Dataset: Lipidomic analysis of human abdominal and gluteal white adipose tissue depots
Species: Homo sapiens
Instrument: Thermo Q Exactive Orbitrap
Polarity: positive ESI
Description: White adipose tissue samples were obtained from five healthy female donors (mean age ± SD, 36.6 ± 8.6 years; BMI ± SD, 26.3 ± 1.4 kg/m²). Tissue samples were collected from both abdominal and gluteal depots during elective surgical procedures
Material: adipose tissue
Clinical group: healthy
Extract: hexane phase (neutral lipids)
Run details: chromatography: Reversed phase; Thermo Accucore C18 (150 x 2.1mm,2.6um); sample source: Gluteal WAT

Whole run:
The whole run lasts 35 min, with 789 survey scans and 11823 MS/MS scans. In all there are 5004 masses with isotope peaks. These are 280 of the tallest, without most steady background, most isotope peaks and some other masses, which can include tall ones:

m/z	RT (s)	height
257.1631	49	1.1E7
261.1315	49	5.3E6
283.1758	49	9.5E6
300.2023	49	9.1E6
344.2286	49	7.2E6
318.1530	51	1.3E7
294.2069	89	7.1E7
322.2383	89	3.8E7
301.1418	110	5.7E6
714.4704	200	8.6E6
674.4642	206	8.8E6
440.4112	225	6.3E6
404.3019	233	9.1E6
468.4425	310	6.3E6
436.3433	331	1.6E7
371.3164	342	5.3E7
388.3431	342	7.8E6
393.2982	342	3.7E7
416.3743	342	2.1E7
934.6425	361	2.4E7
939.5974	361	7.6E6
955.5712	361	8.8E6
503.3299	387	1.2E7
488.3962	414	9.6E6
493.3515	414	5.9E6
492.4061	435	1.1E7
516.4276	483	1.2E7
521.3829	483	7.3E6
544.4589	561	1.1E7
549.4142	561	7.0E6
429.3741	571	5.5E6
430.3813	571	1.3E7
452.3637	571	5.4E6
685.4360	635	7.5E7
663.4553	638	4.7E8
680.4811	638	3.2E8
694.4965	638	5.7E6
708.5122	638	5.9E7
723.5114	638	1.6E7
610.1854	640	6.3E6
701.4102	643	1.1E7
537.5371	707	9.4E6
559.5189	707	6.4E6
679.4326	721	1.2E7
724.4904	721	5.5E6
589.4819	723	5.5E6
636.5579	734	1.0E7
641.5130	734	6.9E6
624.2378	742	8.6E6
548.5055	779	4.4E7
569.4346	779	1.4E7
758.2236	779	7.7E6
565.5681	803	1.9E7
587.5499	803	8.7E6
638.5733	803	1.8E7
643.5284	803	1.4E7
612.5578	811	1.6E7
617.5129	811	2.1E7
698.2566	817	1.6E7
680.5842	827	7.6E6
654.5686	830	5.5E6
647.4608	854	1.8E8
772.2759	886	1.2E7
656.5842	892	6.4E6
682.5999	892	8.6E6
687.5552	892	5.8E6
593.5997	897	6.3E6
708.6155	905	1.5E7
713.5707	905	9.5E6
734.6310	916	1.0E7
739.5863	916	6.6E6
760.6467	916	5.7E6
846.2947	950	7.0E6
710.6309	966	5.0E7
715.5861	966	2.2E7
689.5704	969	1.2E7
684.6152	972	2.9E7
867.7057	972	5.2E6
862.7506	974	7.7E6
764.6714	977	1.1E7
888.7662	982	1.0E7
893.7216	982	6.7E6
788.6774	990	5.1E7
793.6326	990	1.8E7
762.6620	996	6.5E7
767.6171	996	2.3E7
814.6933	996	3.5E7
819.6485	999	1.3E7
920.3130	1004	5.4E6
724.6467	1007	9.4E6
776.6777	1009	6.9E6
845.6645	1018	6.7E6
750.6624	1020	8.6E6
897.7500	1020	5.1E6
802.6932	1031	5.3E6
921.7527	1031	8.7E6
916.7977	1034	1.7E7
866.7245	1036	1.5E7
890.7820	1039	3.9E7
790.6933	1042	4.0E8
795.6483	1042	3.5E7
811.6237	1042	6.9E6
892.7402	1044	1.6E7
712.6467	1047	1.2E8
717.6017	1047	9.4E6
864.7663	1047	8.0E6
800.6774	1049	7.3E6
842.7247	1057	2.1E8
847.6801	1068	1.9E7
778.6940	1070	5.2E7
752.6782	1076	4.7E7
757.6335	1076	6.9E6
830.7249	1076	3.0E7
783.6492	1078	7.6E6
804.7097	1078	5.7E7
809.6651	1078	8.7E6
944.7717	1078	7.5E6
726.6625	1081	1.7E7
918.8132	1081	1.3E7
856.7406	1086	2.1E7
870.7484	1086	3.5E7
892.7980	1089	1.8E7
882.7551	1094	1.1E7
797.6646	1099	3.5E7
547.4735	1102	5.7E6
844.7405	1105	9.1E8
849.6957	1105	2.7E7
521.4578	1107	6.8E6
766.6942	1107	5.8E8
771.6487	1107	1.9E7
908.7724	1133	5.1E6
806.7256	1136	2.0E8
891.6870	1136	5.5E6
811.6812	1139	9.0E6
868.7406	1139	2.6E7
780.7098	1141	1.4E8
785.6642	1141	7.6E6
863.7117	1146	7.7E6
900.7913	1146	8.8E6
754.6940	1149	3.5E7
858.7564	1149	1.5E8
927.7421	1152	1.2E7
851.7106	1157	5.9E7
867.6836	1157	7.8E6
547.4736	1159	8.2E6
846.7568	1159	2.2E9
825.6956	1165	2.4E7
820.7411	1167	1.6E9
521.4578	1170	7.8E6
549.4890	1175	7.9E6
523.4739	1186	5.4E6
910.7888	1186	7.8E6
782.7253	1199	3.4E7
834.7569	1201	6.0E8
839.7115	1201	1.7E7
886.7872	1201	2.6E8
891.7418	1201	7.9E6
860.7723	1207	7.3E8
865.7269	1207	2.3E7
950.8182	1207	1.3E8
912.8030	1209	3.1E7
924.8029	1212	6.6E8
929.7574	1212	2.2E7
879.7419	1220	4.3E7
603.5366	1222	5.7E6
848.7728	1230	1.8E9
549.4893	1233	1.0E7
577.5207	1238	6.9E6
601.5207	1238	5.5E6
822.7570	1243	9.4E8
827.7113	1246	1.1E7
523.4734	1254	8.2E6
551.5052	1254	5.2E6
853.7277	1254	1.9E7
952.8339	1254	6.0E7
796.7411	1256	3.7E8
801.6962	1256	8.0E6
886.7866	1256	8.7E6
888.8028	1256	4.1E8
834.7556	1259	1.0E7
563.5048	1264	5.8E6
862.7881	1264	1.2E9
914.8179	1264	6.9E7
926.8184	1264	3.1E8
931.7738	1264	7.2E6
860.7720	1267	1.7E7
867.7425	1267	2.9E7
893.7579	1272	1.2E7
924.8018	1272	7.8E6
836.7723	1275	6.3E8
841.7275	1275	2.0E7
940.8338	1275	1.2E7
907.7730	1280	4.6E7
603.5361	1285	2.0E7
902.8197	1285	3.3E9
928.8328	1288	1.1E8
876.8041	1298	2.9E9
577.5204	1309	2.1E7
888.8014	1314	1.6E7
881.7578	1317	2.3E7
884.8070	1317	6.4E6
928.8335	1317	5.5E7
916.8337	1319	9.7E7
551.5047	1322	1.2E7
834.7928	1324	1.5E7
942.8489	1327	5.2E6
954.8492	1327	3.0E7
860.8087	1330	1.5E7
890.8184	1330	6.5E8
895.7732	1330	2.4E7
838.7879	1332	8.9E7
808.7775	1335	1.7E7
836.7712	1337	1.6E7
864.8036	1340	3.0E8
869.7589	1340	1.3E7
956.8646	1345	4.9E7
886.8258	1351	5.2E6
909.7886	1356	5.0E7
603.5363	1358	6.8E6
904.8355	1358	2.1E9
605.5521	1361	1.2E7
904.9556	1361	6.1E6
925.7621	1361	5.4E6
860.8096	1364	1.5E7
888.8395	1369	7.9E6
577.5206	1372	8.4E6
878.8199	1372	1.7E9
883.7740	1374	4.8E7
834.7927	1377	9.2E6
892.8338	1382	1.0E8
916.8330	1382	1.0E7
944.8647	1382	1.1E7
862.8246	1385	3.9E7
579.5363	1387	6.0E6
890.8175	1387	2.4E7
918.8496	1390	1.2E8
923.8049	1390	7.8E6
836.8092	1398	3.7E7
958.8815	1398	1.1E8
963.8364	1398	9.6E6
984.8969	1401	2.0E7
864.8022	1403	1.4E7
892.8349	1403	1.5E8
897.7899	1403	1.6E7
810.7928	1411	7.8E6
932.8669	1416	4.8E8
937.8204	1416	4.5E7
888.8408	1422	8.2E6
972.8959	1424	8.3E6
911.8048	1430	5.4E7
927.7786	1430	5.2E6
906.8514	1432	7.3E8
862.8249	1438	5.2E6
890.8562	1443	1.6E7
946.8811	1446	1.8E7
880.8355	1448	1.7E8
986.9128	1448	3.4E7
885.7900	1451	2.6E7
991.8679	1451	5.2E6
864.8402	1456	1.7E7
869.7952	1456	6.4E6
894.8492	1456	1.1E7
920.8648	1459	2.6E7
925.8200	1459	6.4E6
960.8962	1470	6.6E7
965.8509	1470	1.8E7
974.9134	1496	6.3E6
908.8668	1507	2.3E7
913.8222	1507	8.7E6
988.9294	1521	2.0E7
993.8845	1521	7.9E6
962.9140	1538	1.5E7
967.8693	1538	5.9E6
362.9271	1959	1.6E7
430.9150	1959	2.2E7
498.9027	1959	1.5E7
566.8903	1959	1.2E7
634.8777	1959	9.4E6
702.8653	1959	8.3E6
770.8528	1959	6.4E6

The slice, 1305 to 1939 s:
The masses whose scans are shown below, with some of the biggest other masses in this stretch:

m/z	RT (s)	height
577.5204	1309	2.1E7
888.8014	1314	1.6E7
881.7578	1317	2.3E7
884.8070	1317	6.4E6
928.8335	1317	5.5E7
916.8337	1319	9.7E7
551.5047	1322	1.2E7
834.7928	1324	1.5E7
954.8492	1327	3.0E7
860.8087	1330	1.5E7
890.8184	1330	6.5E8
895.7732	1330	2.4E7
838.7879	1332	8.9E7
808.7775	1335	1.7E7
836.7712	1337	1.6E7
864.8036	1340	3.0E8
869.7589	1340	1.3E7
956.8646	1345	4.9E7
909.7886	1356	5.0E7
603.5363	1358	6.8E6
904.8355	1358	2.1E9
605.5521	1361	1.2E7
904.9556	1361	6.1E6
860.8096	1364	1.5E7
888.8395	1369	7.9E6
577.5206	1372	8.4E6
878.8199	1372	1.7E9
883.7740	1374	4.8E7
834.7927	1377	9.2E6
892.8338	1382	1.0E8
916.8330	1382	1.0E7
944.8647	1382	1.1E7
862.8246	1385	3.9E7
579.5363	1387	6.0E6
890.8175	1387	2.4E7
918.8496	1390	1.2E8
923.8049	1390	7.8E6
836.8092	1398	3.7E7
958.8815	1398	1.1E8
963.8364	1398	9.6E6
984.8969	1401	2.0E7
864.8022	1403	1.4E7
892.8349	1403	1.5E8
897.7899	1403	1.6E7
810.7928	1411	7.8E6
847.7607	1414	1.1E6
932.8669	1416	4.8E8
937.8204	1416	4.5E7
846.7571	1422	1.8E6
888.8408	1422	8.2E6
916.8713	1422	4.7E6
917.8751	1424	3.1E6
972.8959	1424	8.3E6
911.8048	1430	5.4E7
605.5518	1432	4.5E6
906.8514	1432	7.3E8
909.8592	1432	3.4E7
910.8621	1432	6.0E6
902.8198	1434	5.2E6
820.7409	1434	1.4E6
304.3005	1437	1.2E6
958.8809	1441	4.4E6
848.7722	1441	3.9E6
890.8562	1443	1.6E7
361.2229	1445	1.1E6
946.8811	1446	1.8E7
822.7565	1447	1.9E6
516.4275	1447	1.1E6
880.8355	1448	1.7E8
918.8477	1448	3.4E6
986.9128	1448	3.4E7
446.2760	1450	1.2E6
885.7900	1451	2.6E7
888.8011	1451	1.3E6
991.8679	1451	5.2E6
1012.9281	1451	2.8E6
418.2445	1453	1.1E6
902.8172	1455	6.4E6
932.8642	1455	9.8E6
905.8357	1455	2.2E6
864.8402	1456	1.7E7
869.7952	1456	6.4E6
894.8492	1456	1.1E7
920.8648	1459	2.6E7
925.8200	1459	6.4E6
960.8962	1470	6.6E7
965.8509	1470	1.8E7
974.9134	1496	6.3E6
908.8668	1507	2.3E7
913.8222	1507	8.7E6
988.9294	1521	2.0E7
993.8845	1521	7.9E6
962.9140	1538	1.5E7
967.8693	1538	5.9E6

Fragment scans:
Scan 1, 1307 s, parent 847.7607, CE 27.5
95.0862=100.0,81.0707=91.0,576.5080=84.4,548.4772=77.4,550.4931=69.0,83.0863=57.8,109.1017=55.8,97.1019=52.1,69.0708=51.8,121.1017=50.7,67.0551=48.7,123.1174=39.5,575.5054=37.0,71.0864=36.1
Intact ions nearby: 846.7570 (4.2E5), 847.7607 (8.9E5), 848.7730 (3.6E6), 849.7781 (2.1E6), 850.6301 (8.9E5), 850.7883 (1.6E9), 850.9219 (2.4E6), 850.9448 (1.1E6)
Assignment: Best ion formula, uncertain: C53H100NO6+.

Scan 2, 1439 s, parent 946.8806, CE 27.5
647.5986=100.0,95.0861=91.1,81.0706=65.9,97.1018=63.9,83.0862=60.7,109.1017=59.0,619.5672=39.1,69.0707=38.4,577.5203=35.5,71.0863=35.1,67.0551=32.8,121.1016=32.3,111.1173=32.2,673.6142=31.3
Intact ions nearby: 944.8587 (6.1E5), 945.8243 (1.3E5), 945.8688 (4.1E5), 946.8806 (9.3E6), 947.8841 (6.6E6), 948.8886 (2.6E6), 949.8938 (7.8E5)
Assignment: [M+NH4]+ of TG 57:2, C60H112O6 (rule-based lipid annotation). Sum composition; the individual chains are not resolved.
Peaks: m/z 577.5203 C37H69O4+; m/z 111.1173 C8H15+; m/z 109.1017 C8H13+; m/z 97.1018 C7H13+; m/z 95.0861 C7H11+; m/z 83.0862 C6H11+; m/z 81.0706 C6H9+; m/z 71.0863 C5H11+; m/z 69.0707 C5H9+; m/z 67.0551 C5H7+

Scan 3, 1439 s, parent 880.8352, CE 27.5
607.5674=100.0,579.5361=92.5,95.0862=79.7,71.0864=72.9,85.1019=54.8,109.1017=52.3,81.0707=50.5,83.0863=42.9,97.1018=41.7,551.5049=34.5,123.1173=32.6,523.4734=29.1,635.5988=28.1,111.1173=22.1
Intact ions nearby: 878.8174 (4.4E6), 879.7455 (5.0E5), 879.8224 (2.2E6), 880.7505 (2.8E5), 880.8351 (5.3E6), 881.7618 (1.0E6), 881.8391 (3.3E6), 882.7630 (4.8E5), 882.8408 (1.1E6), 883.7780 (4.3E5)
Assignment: [M+NH4]+ of TG 52:0, C55H106O6 (rule-based lipid annotation).
Peaks: m/z 635.5988 C41H79O4+; m/z 607.5674 C39H75O4+; m/z 579.5361 C37H71O4+; m/z 551.5049 C35H67O4+; m/z 523.4734 C33H63O4+; m/z 111.1173 C8H15+; m/z 109.1017 C8H13+; m/z 97.1018 C7H13+; m/z 95.0862 C7H11+; m/z 85.1019 C6H13+; m/z 83.0863 C6H11+; m/z 81.0707 C6H9+; m/z 71.0864 C5H11+

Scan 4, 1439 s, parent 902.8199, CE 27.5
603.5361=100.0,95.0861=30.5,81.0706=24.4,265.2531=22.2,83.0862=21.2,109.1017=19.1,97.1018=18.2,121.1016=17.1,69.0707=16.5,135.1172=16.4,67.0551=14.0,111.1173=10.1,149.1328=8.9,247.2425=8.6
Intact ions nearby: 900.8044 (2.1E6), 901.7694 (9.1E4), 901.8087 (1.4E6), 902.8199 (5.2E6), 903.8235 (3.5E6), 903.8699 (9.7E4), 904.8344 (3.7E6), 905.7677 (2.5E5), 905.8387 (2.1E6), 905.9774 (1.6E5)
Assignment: Likely formula C57H104O6 ([M+NH4]+, ion C57H108NO6+). Likely class: Glycerolipids.
Peaks: m/z 603.5361 C39H71O4+; m/z 265.2531 C18H33O+; m/z 247.2425 C18H31+; m/z 111.1173 C8H15+; m/z 109.1017 C8H13+; m/z 97.1018 C7H13+; m/z 95.0861 C7H11+; m/z 83.0862 C6H11+; m/z 81.0706 C6H9+; m/z 69.0707 C5H9+; m/z 67.0551 C5H7+

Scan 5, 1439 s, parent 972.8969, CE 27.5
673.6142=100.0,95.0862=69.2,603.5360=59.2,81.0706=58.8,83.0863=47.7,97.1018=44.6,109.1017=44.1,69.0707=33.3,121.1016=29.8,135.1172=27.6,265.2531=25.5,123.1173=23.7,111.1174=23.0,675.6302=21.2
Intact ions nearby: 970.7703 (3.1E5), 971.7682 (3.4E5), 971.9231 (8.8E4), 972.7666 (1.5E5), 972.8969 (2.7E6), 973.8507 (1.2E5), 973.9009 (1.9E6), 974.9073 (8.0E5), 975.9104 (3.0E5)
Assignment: Lipid: TG 59:3 (C62H114O6, [M+NH4]+).
Peaks: m/z 675.6302 C44H83O4+; m/z 603.5360 C39H71O4+; m/z 265.2531 C18H33O+; m/z 111.1174 C8H15+; m/z 109.1017 C8H13+; m/z 97.1018 C7H13+; m/z 95.0862 C7H11+; m/z 83.0863 C6H11+; m/z 81.0706 C6H9+; m/z 69.0707 C5H9+

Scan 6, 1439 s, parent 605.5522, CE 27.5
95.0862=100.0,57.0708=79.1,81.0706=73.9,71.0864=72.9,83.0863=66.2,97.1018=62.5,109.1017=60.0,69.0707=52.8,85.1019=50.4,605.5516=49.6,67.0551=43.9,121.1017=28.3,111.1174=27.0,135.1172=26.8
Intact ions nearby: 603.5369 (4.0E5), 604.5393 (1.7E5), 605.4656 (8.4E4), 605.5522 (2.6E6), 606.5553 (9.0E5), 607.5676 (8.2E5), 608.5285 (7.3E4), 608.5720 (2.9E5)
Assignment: Likely formula C39H74O5 ([M+H-H2O]+, ion C39H73O4+).
Peaks: m/z 605.5516 precursor; m/z 111.1174 C8H15+; m/z 109.1017 C8H13+; m/z 97.1018 C7H13+; m/z 95.0862 C7H11+; m/z 85.1019 C6H13+; m/z 83.0863 C6H11+; m/z 81.0706 C6H9+; m/z 71.0864 C5H11+; m/z 69.0707 C5H9+; m/z 67.0551 C5H7+; m/z 57.0708 C4H9+

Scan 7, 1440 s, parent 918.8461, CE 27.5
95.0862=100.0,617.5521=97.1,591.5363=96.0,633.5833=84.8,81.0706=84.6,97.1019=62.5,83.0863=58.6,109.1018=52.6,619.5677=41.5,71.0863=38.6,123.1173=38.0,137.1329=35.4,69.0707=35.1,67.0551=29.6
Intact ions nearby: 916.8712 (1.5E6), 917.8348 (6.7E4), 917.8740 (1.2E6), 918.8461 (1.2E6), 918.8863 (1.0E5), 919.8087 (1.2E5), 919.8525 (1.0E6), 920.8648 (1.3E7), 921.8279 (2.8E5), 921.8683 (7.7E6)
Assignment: Likely formula C58H108O6 ([M+NH4]+, ion C58H112NO6+).
Peaks: m/z 633.5833 C41H77O4+; m/z 619.5677 C40H75O4+; m/z 617.5521 C40H73O4+; m/z 591.5363 C38H71O4+; m/z 109.1018 C8H13+; m/z 97.1019 C7H13+; m/z 95.0862 C7H11+; m/z 83.0863 C6H11+; m/z 81.0706 C6H9+; m/z 71.0863 C5H11+; m/z 69.0707 C5H9+; m/z 67.0551 C5H7+

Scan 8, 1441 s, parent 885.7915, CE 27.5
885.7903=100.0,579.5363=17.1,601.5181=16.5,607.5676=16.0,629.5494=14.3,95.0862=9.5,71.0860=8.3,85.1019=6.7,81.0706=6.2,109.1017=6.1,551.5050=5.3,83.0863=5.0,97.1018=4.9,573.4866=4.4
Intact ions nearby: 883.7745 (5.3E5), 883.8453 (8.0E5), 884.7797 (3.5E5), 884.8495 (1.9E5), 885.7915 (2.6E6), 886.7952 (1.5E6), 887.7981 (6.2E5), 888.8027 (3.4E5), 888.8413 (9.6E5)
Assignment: Elutes with scan 3, and together they fit one molecule, C55H106O6, as [M+NH4]+ there and [M+Na]+ here. That would make the ion C55H106NaO6+.
Peaks: m/z 885.7903 precursor; m/z 629.5494 C39H74NaO4+; m/z 601.5181 C37H70NaO4+; m/z 573.4866 C35H66NaO4+; m/z 109.1017 C8H13+; m/z 97.1018 C7H13+; m/z 95.0862 C7H11+; m/z 85.1019 C6H13+; m/z 83.0863 C6H11+; m/z 81.0706 C6H9+; m/z 71.0860 C5H11+

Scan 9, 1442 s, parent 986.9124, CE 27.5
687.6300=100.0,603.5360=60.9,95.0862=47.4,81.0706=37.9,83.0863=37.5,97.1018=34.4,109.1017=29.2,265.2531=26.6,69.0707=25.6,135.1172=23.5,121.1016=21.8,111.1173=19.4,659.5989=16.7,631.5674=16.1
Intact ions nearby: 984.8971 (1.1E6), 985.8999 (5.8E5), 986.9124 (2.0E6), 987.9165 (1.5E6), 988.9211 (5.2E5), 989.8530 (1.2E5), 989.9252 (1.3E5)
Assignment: [M+NH4]+ of TG 60:3, C63H116O6 (rule-based lipid annotation).
Peaks: m/z 687.6300 C45H83O4+; m/z 659.5989 C43H79O4+; m/z 631.5674 C41H75O4+; m/z 603.5360 C39H71O4+; m/z 265.2531 C18H33O+; m/z 111.1173 C8H15+; m/z 109.1017 C8H13+; m/z 97.1018 C7H13+; m/z 95.0862 C7H11+; m/z 83.0863 C6H11+; m/z 81.0706 C6H9+; m/z 69.0707 C5H9+

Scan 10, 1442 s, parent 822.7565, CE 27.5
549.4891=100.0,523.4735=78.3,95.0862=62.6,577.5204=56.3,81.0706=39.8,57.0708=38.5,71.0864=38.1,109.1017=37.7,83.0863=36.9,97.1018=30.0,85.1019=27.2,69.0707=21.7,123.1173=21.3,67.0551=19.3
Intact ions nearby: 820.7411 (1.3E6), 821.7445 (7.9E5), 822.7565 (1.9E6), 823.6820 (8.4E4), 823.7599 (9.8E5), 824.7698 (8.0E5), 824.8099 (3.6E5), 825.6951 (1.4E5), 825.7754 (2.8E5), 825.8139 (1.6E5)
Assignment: Lipid: TG 48:1 (C51H96O6, [M+NH4]+).
Peaks: m/z 577.5204 C37H69O4+; m/z 549.4891 C35H65O4+; m/z 523.4735 C33H63O4+; m/z 109.1017 C8H13+; m/z 97.1018 C7H13+; m/z 95.0862 C7H11+; m/z 85.1019 C6H13+; m/z 83.0863 C6H11+; m/z 81.0706 C6H9+; m/z 71.0864 C5H11+; m/z 69.0707 C5H9+; m/z 67.0551 C5H7+; m/z 57.0708 C4H9+

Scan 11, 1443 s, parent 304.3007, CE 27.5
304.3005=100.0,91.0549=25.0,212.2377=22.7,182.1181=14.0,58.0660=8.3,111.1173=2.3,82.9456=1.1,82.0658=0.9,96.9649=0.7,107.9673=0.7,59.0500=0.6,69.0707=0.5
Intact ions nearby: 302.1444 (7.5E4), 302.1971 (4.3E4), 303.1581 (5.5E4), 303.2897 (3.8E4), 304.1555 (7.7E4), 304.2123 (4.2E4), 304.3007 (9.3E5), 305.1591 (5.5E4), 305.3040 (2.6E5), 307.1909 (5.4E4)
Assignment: [M]+ of C21H38N: Benzododecinium, CCCCCCCCCCCC[N+](C)(C)Cc1ccccc1, or an isomer much like it.
Peaks: m/z 304.3005 precursor; m/z 212.2377 C14H30N+ (C7H8 lost); m/z 111.1173 C8H15+; m/z 91.0549 C7H7+; m/z 58.0660 C3H8N+

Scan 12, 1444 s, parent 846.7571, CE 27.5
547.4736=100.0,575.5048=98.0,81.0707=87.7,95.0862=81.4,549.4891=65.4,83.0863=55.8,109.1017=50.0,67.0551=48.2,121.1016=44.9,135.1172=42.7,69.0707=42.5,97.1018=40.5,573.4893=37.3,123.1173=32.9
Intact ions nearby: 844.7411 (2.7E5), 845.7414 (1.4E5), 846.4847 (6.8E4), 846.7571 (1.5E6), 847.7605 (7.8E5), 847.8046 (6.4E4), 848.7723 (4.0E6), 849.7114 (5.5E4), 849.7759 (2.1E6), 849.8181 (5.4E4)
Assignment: Level 3: TG 50:3 | C53H96O6 | [M+NH4]+.
Peaks: m/z 575.5048 C37H67O4+; m/z 573.4893 C37H65O4+; m/z 549.4891 C35H65O4+; m/z 547.4736 C35H63O4+; m/z 109.1017 C8H13+; m/z 97.1018 C7H13+; m/z 95.0862 C7H11+; m/z 83.0863 C6H11+; m/z 81.0707 C6H9+; m/z 69.0707 C5H9+; m/z 67.0551 C5H7+

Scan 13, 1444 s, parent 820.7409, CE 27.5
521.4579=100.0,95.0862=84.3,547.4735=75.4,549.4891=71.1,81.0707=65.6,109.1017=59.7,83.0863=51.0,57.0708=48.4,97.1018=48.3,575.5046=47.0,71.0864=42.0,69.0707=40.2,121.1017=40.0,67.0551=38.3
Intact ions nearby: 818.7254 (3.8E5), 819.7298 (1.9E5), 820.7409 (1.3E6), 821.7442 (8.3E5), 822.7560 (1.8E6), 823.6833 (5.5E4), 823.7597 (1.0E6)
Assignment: [M+NH4]+ of TG 48:2, C51H94O6 (rule-based lipid annotation).
Peaks: m/z 575.5046 C37H67O4+; m/z 549.4891 C35H65O4+; m/z 547.4735 C35H63O4+; m/z 521.4579 C33H61O4+; m/z 109.1017 C8H13+; m/z 97.1018 C7H13+; m/z 95.0862 C7H11+; m/z 83.0863 C6H11+; m/z 81.0707 C6H9+; m/z 71.0864 C5H11+; m/z 69.0707 C5H9+; m/z 67.0551 C5H7+; m/z 57.0708 C4H9+

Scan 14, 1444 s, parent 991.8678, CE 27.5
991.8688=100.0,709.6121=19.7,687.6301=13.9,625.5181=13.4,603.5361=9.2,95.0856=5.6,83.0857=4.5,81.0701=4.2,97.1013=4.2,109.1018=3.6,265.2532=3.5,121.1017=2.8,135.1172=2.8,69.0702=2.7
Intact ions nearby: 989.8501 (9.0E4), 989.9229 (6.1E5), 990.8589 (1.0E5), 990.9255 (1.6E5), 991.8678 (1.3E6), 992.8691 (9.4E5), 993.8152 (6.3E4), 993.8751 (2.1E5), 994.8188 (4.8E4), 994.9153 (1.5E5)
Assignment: Comes out with scan 9, and the two masses fit one molecule, C63H116O6, as [M+NH4]+ there and [M+Na]+ here. So this ion is probably C63H116NaO6+.
Peaks: m/z 991.8688 precursor; m/z 709.6121 C45H82NaO4+; m/z 625.5181 C39H70NaO4+; m/z 265.2532 C18H33O+; m/z 109.1018 C8H13+; m/z 97.1013 C7H13+; m/z 95.0856 C7H11+; m/z 83.0857 C6H11+; m/z 81.0701 C6H9+; m/z 69.0702 C5H9+

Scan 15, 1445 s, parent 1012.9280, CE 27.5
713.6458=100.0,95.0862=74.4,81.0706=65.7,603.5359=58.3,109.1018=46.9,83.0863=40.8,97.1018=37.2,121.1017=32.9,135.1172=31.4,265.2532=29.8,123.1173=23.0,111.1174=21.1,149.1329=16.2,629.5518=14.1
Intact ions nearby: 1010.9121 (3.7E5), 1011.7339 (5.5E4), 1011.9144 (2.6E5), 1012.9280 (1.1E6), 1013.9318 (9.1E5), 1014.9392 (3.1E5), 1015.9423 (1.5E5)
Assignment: Level 3: TG 62:4 | C65H118O6 | [M+NH4]+.
Peaks: m/z 713.6458 C47H85O4+; m/z 629.5518 C41H73O4+; m/z 603.5359 C39H71O4+; m/z 265.2532 C18H33O+; m/z 111.1174 C8H15+; m/z 109.1018 C8H13+; m/z 97.1018 C7H13+; m/z 95.0862 C7H11+; m/z 83.0863 C6H11+; m/z 81.0706 C6H9+

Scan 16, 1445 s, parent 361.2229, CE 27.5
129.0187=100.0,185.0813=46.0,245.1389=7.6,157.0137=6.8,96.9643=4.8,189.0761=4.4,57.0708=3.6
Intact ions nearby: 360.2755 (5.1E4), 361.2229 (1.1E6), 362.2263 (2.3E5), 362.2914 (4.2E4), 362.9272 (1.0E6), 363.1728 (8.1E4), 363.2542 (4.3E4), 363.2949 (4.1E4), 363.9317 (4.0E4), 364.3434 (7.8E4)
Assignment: Putatively Tributyl citrate (C18H32O7, [M+H]+): C(C(=O)OCCCC)C(O)(CC(=O)OCCCC)C(=O)OCCCC.
Peaks: m/z 185.0813 C9H13O4+; m/z 157.0137 C6H5O5+; m/z 129.0187 C5H5O4+; m/z 57.0708 C4H9+ (piece *CCCC)

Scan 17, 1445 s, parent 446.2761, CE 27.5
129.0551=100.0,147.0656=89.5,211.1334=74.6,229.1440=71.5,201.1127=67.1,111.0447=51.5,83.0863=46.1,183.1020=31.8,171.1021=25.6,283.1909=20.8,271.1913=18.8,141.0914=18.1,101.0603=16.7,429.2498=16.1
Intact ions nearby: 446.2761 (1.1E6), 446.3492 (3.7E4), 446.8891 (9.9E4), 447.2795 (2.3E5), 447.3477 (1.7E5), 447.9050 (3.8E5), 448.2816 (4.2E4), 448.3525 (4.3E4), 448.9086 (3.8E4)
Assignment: Likely formula C22H36O8 ([M+NH4]+, ion C22H40NO8+).
Chance of each structure for C22H36O8 [M+NH4]+: O=C1CCCCC(=O)OCCCCOC(=O)CCCCC(=O)OCCCCCCO1 (in silico): 0.09; CC1(C)COC(=O)CCCCC(=O)OCC(C)(C)COC(=O)CCCCC(=O)OC1: 0.04; O=C1CCCCCCC(=O)OCCCCOC(=O)CCCCC(=O)OCCCCO1 (in silico): 0.03; something else: 0.84
Peaks: m/z 429.2498 C22H37O8+ (NH3 lost); m/z 283.1909 C16H27O4+; m/z 271.1913 C15H27O4+; m/z 229.1440 C12H21O4+; m/z 211.1334 C12H19O3+; m/z 201.1127 C10H17O4+; m/z 183.1020 C10H15O3+; m/z 171.1021 C9H15O3+; m/z 147.0656 C6H11O4+; m/z 141.0914 C8H13O2+; m/z 129.0551 C6H9O3+; m/z 111.0447 C6H7O2+; m/z 101.0603 C5H9O2+; m/z 83.0863 C6H11+

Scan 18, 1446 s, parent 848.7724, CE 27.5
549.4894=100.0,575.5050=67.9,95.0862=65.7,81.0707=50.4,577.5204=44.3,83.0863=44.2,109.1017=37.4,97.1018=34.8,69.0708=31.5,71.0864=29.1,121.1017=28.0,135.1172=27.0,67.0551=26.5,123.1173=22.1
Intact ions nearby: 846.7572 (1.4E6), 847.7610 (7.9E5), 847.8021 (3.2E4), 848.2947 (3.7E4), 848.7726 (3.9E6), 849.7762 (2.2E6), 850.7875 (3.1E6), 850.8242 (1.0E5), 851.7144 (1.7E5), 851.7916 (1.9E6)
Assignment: [M+NH4]+ of TG 50:2, C53H98O6 (rule-based lipid annotation).
Peaks: m/z 577.5204 C37H69O4+; m/z 575.5050 C37H67O4+; m/z 549.4894 C35H65O4+; m/z 109.1017 C8H13+; m/z 97.1018 C7H13+; m/z 95.0862 C7H11+; m/z 83.0863 C6H11+; m/z 81.0707 C6H9+; m/z 71.0864 C5H11+; m/z 69.0708 C5H9+; m/z 67.0551 C5H7+

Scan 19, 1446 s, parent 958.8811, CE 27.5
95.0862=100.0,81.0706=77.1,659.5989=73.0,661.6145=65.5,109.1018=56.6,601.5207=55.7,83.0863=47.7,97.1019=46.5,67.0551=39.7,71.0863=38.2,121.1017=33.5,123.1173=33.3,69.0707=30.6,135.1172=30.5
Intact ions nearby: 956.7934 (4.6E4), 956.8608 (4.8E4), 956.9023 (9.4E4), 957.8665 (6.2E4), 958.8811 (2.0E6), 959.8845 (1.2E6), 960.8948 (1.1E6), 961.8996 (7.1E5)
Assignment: [M+NH4]+ of TG 58:3, C61H112O6 (rule-based lipid annotation).
Peaks: m/z 661.6145 C43H81O4+; m/z 659.5989 C43H79O4+; m/z 601.5207 C39H69O4+; m/z 109.1018 C8H13+; m/z 97.1019 C7H13+; m/z 95.0862 C7H11+; m/z 83.0863 C6H11+; m/z 81.0706 C6H9+; m/z 71.0863 C5H11+; m/z 69.0707 C5H9+; m/z 67.0551 C5H7+

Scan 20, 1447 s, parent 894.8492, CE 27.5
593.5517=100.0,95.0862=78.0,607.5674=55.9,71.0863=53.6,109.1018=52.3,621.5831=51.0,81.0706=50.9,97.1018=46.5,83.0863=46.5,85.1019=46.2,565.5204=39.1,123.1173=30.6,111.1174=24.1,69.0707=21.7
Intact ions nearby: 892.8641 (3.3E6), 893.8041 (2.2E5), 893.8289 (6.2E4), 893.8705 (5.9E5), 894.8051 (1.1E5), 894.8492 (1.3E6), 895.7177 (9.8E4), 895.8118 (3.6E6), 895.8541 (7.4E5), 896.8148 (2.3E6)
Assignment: [M+NH4]+ of TG 53:0, C56H108O6 (rule-based lipid annotation).
Peaks: m/z 621.5831 C40H77O4+; m/z 607.5674 C39H75O4+; m/z 593.5517 C38H73O4+; m/z 565.5204 C36H69O4+; m/z 111.1174 C8H15+; m/z 109.1018 C8H13+; m/z 97.1018 C7H13+; m/z 95.0862 C7H11+; m/z 85.1019 C6H13+; m/z 83.0863 C6H11+; m/z 81.0706 C6H9+; m/z 71.0863 C5H11+; m/z 69.0707 C5H9+

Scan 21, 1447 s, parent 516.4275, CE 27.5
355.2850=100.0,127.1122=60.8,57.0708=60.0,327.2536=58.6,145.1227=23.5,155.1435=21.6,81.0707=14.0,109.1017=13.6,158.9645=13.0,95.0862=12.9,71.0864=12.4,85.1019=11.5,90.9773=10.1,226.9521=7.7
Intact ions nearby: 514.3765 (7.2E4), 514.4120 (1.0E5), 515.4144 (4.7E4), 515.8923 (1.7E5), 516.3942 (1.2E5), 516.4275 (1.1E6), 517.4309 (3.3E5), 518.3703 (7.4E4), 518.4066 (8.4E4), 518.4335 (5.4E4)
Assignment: Likely formula C29H54O6 ([M+NH4]+, ion C29H58NO6+). Likely class: Glycerolipids.
Peaks: m/z 355.2850 C21H39O4+; m/z 155.1435 C10H19O+; m/z 145.1227 C8H17O2+; m/z 127.1122 C8H15O+; m/z 109.1017 C8H13+; m/z 95.0862 C7H11+; m/z 85.1019 C6H13+; m/z 81.0707 C6H9+; m/z 71.0864 C5H11+; m/z 57.0708 C4H9+

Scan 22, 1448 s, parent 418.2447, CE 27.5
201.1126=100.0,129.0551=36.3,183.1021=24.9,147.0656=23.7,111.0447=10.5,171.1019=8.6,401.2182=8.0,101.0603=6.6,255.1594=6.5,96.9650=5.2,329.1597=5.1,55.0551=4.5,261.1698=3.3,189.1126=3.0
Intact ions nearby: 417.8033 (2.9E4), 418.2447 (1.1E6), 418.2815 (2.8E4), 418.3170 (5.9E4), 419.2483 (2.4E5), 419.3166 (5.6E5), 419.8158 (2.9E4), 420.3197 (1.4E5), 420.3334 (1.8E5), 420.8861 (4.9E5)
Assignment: Ion formula C20H36NO8+; adduct and structure open.
Peaks: m/z 401.2182 C20H33O8+ (NH3 lost); m/z 201.1126 C10H17O4+; m/z 183.1021 C10H15O3+; m/z 171.1019 C9H15O3+; m/z 147.0656 C6H11O4+; m/z 129.0551 C6H9O3+; m/z 111.0447 C6H7O2+; m/z 101.0603 C5H9O2+; m/z 55.0551 C4H7+

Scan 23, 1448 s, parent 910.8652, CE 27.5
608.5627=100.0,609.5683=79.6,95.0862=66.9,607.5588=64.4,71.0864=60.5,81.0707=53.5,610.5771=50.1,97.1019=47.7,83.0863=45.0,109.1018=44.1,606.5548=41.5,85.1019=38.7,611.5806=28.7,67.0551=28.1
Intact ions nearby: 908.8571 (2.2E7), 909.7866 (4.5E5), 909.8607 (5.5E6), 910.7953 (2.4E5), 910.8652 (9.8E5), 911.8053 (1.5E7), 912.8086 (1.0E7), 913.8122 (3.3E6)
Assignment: By mass alone: 109.1018 C8H13+, 97.1019 C7H13+, 95.0862 C7H11+, 85.1019 C6H13+, 83.0863 C6H11+, 81.0707 C6H9+, 71.0864 C5H11+, 67.0551 C5H7+. No confident formula. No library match.

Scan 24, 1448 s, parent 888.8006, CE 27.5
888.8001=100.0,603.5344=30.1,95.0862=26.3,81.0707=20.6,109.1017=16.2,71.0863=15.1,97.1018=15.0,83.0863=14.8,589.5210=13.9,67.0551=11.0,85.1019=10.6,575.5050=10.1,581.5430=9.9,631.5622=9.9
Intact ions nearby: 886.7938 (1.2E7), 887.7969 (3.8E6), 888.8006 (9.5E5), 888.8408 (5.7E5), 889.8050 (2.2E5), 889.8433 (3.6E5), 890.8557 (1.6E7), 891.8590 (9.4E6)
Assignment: Lipid: TG 53:3 (C56H102O6, [M+NH4]+).
Peaks: m/z 888.8001 precursor; m/z 589.5210 C38H69O4+; m/z 575.5050 C37H67O4+; m/z 109.1017 C8H13+; m/z 97.1018 C7H13+; m/z 95.0862 C7H11+; m/z 85.1019 C6H13+; m/z 83.0863 C6H11+; m/z 81.0707 C6H9+; m/z 71.0863 C5H11+; m/z 67.0551 C5H7+

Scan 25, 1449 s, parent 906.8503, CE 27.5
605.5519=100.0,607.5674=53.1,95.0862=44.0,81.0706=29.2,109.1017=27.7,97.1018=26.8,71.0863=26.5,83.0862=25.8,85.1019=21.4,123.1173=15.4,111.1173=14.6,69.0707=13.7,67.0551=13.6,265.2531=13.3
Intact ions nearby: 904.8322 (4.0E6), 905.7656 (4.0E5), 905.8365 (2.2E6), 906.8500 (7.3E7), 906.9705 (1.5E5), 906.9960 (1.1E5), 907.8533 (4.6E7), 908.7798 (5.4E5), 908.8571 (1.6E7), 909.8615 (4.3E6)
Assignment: Level 3: TG 54:1 | C57H108O6 | [M+NH4]+.
Peaks: m/z 607.5674 C39H75O4+; m/z 605.5519 C39H73O4+; m/z 265.2531 C18H33O+; m/z 111.1173 C8H15+; m/z 109.1017 C8H13+; m/z 97.1018 C7H13+; m/z 95.0862 C7H11+; m/z 85.1019 C6H13+; m/z 83.0862 C6H11+; m/z 81.0706 C6H9+; m/z 71.0863 C5H11+; m/z 69.0707 C5H9+; m/z 67.0551 C5H7+

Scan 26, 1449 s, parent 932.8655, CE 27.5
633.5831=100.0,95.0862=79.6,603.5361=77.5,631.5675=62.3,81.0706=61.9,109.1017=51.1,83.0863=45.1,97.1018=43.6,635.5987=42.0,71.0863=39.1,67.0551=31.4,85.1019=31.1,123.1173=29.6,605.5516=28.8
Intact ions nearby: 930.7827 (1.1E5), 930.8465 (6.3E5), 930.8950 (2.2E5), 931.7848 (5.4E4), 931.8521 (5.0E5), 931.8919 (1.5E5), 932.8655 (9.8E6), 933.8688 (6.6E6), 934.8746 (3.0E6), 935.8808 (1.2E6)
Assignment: Lipid: TG 56:2 (C59H110O6, [M+NH4]+).
Peaks: m/z 635.5987 C41H79O4+; m/z 633.5831 C41H77O4+; m/z 631.5675 C41H75O4+; m/z 605.5516 C39H73O4+; m/z 603.5361 C39H71O4+; m/z 109.1017 C8H13+; m/z 97.1018 C7H13+; m/z 95.0862 C7H11+; m/z 85.1019 C6H13+; m/z 83.0863 C6H11+; m/z 81.0706 C6H9+; m/z 71.0863 C5H11+; m/z 67.0551 C5H7+

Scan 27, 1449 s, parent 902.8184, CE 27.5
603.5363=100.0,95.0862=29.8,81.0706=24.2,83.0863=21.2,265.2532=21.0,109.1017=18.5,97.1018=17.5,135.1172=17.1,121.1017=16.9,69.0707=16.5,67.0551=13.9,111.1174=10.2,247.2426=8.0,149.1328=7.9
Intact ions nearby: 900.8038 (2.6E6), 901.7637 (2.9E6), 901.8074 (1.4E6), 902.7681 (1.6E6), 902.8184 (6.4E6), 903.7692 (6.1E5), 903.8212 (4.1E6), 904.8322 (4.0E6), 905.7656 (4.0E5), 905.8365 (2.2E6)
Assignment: Best ion formula, uncertain: C55H109NNaO6+. Another ion of the same compound would help confirm this.
Peaks: m/z 603.5363 C37H72NaO4+; m/z 265.2532 C18H33O+; m/z 247.2426 C18H31+; m/z 111.1174 C8H15+; m/z 109.1017 C8H13+; m/z 97.1018 C7H13+; m/z 95.0862 C7H11+; m/z 83.0863 C6H11+; m/z 81.0706 C6H9+; m/z 69.0707 C5H9+; m/z 67.0551 C5H7+

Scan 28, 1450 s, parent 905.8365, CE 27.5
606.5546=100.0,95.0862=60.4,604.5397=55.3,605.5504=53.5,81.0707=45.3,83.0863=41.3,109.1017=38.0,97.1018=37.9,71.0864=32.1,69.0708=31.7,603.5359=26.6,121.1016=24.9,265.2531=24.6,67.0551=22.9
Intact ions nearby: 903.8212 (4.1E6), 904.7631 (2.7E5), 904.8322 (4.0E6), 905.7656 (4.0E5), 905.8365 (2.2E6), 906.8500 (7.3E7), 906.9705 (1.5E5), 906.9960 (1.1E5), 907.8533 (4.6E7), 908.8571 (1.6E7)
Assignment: Ion formula C57H110NO6+; adduct and structure open. What was isolated is the M+1 isotope of that ion.

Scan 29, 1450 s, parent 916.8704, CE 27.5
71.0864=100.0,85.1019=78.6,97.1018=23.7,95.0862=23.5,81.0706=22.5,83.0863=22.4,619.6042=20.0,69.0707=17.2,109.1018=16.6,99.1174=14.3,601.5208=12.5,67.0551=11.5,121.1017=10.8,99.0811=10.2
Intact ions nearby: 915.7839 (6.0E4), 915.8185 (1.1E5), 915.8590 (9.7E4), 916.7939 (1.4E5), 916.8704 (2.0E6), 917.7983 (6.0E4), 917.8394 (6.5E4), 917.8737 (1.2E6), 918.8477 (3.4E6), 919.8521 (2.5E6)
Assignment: Best ion formula, uncertain: C59H114NO5+.
Peaks: m/z 619.6042 C41H79O3+; m/z 109.1018 C8H13+; m/z 99.1174 C7H15+; m/z 99.0811 C6H11O+; m/z 97.1018 C7H13+; m/z 95.0862 C7H11+; m/z 85.1019 C6H13+; m/z 83.0863 C6H11+; m/z 81.0706 C6H9+; m/z 71.0864 C5H11+; m/z 69.0707 C5H9+; m/z 67.0551 C5H7+

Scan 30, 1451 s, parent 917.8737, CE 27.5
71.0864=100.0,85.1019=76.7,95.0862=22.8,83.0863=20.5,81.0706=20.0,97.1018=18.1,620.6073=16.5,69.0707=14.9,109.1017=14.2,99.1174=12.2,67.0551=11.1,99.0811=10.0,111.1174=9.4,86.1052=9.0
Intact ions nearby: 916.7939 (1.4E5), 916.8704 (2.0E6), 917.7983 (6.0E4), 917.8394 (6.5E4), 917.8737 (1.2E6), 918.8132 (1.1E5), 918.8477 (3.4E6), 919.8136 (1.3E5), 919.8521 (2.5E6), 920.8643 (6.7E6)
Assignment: Best ion formula, uncertain: C59H114NO5+.

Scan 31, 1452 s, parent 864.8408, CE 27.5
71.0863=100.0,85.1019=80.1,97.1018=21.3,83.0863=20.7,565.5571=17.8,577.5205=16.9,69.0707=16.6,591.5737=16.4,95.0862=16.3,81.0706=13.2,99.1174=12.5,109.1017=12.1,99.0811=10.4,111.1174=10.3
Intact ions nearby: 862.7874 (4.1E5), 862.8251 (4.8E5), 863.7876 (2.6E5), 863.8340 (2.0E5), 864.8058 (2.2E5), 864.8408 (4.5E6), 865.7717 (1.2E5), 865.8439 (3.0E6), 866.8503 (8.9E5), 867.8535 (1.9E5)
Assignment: Best ion formula, uncertain: C55H110NO5+.
Peaks: m/z 591.5737 C39H75O3+; m/z 565.5571 C37H73O3+; m/z 111.1174 C8H15+; m/z 109.1017 C8H13+; m/z 99.1174 C7H15+; m/z 99.0811 C6H11O+; m/z 97.1018 C7H13+; m/z 95.0862 C7H11+; m/z 85.1019 C6H13+; m/z 83.0863 C6H11+; m/z 81.0706 C6H9+; m/z 71.0863 C5H11+; m/z 69.0707 C5H9+

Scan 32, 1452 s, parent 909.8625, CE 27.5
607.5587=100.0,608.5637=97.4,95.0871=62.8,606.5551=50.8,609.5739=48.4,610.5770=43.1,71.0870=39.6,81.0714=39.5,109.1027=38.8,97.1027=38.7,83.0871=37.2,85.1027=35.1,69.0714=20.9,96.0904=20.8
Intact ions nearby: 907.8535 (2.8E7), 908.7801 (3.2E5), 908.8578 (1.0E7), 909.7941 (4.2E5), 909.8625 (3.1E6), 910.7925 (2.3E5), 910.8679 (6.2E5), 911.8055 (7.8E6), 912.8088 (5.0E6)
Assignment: Best ion formula, uncertain: C56H113N2O6+. Another ion of the same compound would help confirm this.

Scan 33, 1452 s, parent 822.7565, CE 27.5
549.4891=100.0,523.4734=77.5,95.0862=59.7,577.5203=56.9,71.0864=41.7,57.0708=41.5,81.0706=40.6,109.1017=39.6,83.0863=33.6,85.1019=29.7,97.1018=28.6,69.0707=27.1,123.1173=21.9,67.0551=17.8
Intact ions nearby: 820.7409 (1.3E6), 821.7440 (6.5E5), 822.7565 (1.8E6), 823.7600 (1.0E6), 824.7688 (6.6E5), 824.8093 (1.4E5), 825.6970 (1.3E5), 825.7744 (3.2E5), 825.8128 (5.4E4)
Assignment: [M+NH4]+ of TG 48:1, C51H96O6 (rule-based lipid annotation).
Peaks: m/z 577.5203 C37H69O4+; m/z 549.4891 C35H65O4+; m/z 523.4734 C33H63O4+; m/z 109.1017 C8H13+; m/z 97.1018 C7H13+; m/z 95.0862 C7H11+; m/z 85.1019 C6H13+; m/z 83.0863 C6H11+; m/z 81.0706 C6H9+; m/z 71.0864 C5H11+; m/z 69.0707 C5H9+; m/z 67.0551 C5H7+; m/z 57.0708 C4H9+

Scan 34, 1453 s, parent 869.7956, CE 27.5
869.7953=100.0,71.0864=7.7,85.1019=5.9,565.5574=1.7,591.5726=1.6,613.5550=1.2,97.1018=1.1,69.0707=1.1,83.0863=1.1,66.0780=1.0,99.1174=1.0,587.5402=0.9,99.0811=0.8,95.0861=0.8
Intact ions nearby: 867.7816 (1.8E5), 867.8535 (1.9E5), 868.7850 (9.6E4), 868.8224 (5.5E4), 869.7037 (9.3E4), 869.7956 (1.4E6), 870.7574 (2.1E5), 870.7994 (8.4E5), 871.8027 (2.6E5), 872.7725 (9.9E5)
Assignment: Best ion formula, uncertain: C55H106NaO5+.
Peaks: m/z 869.7953 precursor; m/z 613.5550 C39H74NaO3+; m/z 587.5402 C37H72NaO3+; m/z 565.5574 C37H73O3+; m/z 99.1174 C7H15+; m/z 99.0811 C6H11O+; m/z 97.1018 C7H13+; m/z 95.0861 C7H11+; m/z 85.1019 C6H13+; m/z 83.0863 C6H11+; m/z 71.0864 C5H11+; m/z 69.0707 C5H9+

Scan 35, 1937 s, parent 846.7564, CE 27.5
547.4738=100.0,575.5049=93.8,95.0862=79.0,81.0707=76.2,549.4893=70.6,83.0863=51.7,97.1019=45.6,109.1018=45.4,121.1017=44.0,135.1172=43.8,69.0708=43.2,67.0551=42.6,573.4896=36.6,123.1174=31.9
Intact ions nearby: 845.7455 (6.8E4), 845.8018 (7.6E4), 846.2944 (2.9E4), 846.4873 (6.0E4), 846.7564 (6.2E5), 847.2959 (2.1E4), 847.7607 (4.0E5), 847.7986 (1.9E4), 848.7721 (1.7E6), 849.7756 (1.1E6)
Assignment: Level 3: TG 50:3 | C53H96O6 | [M+NH4]+.
Peaks: m/z 575.5049 C37H67O4+; m/z 573.4896 C37H65O4+; m/z 549.4893 C35H65O4+; m/z 547.4738 C35H63O4+; m/z 109.1018 C8H13+; m/z 97.1019 C7H13+; m/z 95.0862 C7H11+; m/z 83.0863 C6H11+; m/z 81.0707 C6H9+; m/z 69.0708 C5H9+; m/z 67.0551 C5H7+

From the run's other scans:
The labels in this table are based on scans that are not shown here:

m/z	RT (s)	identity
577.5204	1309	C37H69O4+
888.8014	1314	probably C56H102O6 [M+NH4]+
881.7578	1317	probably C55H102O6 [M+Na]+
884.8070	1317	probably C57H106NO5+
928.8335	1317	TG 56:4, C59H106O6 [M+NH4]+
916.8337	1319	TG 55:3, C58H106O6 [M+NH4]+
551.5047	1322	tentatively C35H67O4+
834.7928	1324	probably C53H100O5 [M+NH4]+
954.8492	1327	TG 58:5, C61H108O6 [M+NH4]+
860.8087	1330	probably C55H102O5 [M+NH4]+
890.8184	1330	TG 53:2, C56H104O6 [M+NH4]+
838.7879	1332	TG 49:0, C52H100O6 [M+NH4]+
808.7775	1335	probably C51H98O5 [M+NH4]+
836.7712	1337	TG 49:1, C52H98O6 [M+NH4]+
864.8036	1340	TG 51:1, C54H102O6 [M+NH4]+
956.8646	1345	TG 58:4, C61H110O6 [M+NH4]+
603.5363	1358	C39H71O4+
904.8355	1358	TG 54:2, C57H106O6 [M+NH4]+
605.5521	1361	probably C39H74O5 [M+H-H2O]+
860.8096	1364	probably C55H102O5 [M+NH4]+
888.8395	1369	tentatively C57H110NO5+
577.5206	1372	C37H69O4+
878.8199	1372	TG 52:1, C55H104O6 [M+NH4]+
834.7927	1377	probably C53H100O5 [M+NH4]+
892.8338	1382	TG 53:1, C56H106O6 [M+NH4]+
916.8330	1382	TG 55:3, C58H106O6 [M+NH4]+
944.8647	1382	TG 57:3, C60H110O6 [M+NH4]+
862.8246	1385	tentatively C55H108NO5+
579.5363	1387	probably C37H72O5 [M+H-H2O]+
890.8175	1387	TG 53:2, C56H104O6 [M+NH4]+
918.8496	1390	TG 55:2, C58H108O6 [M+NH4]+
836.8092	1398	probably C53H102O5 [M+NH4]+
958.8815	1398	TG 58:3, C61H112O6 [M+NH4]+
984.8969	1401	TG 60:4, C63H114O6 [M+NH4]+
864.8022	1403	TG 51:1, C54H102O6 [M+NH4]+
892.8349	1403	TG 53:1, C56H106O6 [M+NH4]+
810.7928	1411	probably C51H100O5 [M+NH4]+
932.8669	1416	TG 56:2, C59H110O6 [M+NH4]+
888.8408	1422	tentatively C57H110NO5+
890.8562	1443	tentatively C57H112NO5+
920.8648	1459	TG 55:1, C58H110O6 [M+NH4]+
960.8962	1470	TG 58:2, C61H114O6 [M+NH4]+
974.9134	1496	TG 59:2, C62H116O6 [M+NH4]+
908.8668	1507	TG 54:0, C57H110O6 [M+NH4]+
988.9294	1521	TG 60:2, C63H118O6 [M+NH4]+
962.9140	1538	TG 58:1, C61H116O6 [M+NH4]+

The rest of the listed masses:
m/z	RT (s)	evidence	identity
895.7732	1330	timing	probably [M+Na]+ of the molecule that gives 890.8184 (TG 53:2)
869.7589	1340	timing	probably [M+Na]+ of the molecule that gives 864.8036 (TG 51:1)
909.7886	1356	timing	probably [M+Na]+ of the molecule that gives 904.8355 (TG 54:2)
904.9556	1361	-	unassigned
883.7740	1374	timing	probably [M+Na]+ of the molecule that gives 878.8199 (TG 52:1)
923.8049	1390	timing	probably [M+Na]+ of the molecule that gives 918.8496 (TG 55:2)
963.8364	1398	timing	probably [M+Na]+ of the molecule that gives 958.8815 (TG 58:3)
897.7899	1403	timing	probably [M+Na]+ of the molecule that gives 892.8349 (TG 53:1)
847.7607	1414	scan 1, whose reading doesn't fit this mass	unassigned
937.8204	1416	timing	probably [M+Na]+ of the molecule that gives 932.8669 (TG 56:2)
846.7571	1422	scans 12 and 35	TG 50:3, C53H96O6 [M+NH4]+
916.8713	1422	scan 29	tentatively C59H114NO5+
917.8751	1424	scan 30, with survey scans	probably an isotope peak of 916.8713
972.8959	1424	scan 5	TG 59:3, C62H114O6 [M+NH4]+
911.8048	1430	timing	probably [M+Na]+ of the molecule that gives 906.8514 (TG 54:1)
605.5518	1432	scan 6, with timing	C39H73O4+, probably an in-source fragment of the molecule that gives 906.8514 (TG 54:1)
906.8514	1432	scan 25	TG 54:1, C57H108O6 [M+NH4]+
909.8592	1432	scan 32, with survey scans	probably an isotope peak of 906.8514, and not the ion that its scan alone suggests
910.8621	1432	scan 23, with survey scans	probably an isotope peak of 906.8514
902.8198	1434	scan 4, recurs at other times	probably C57H104O6 [M+NH4]+ (perhaps background, or a peak's tail)
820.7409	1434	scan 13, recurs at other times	TG 48:2, C51H94O6 [M+NH4]+ (perhaps background, or a peak's tail)
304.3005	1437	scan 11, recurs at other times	Benzododecinium or an isomer, C21H38N [M]+, usually a lab contaminant (perhaps background, or a peak's tail)
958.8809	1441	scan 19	TG 58:3, C61H112O6 [M+NH4]+
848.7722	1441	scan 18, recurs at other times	TG 50:2, C53H98O6 [M+NH4]+ (perhaps background, or a peak's tail)
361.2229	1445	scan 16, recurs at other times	putatively Tributyl citrate, C18H32O7 [M+H]+, usually a lab contaminant (perhaps background, or a peak's tail)
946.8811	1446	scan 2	TG 57:2, C60H112O6 [M+NH4]+
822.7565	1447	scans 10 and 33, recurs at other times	TG 48:1, C51H96O6 [M+NH4]+ (perhaps background, or a peak's tail)
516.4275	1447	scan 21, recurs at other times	probably C29H54O6 [M+NH4]+ (perhaps background, or a peak's tail)
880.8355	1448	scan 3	TG 52:0, C55H106O6 [M+NH4]+
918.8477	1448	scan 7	probably C58H108O6 [M+NH4]+
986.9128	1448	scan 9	TG 60:3, C63H116O6 [M+NH4]+
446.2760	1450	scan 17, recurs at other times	probably C22H36O8 [M+NH4]+ (perhaps background, or a peak's tail)
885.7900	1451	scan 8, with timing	probably [M+Na]+ of the molecule that gives 880.8355 (TG 52:0)
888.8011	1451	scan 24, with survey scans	probably an isotope peak of 885.7900, and not the ion that its scan alone suggests
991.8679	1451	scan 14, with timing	probably [M+Na]+ of the molecule that gives 986.9128 (TG 60:3)
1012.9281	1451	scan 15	TG 62:4, C65H118O6 [M+NH4]+
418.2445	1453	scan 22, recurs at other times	C20H36NO8+ (perhaps background, or a peak's tail)
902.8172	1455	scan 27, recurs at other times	tentatively C55H109NNaO6+ (perhaps background, or a peak's tail)
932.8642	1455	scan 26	TG 56:2, C59H110O6 [M+NH4]+
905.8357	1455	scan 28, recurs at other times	perhaps an isotope peak of C57H110NO6+ (perhaps background, or a peak's tail)
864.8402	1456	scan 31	tentatively C55H110NO5+
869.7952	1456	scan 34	tentatively C55H106NaO5+
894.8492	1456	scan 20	TG 53:0, C56H108O6 [M+NH4]+
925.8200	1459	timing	probably [M+Na]+ of the molecule that gives 920.8648 (TG 55:1)
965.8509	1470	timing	probably [M+Na]+ of the molecule that gives 960.8962 (TG 58:2)
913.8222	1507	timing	probably [M+Na]+ of the molecule that gives 908.8668 (TG 54:0)
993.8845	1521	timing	probably [M+Na]+ of the molecule that gives 988.9294 (TG 60:2)
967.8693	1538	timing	probably [M+Na]+ of the molecule that gives 962.9140 (TG 58:1)

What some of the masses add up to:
- At 1330 s, 2 masses probably come from one molecule, TG 53:2 (C56H104O6): 890.8184 [M+NH4]+ and 895.7732 [M+Na]+.
- At 1340 s, 2 masses probably come from one molecule, TG 51:1 (C54H102O6): 864.8036 [M+NH4]+ and 869.7589 [M+Na]+.
- At 1358 s, 2 masses probably come from one molecule, TG 54:2 (C57H106O6): 904.8355 [M+NH4]+ and 909.7886 [M+Na]+.
- At 1372 s, 2 masses probably come from one molecule, TG 52:1 (C55H104O6): 878.8199 [M+NH4]+ and 883.7740 [M+Na]+.
- At 1390 s, 2 masses probably come from one molecule, TG 55:2 (C58H108O6): 918.8496 [M+NH4]+ and 923.8049 [M+Na]+.
- At 1398 s, 2 masses probably come from one molecule, TG 58:3 (C61H112O6): 958.8815 [M+NH4]+ and 963.8364 [M+Na]+.
- At 1403 s, 2 masses probably come from one molecule, TG 53:1 (C56H106O6): 892.8349 [M+NH4]+ and 897.7899 [M+Na]+.
- At 1416 s, 2 masses probably come from one molecule, TG 56:2 (C59H110O6): 932.8669 [M+NH4]+ and 937.8204 [M+Na]+.
- At 1432 s, 3 masses probably come from one molecule, TG 54:1 (C57H108O6): 906.8514 [M+NH4]+, 911.8048 [M+Na]+ and 605.5518 fragment.
- At 1448 s, 2 masses probably come from one molecule, TG 52:0 (C55H106O6): 880.8355 [M+NH4]+ and 885.7900 [M+Na]+.
- At 1448 s, 2 masses probably come from one molecule, TG 60:3 (C63H116O6): 986.9128 [M+NH4]+ and 991.8679 [M+Na]+.
- At 1459 s, 2 masses probably come from one molecule, TG 55:1 (C58H110O6): 920.8648 [M+NH4]+ and 925.8200 [M+Na]+.
- At 1470 s, 2 masses probably come from one molecule, TG 58:2 (C61H114O6): 960.8962 [M+NH4]+ and 965.8509 [M+Na]+.
- At 1507 s, 2 masses probably come from one molecule, TG 54:0 (C57H110O6): 908.8668 [M+NH4]+ and 913.8222 [M+Na]+.
- At 1521 s, 2 masses probably come from one molecule, TG 60:2 (C63H118O6): 988.9294 [M+NH4]+ and 993.8845 [M+Na]+.
- At 1538 s, 2 masses probably come from one molecule, TG 58:1 (C61H116O6): 962.9140 [M+NH4]+ and 967.8693 [M+Na]+.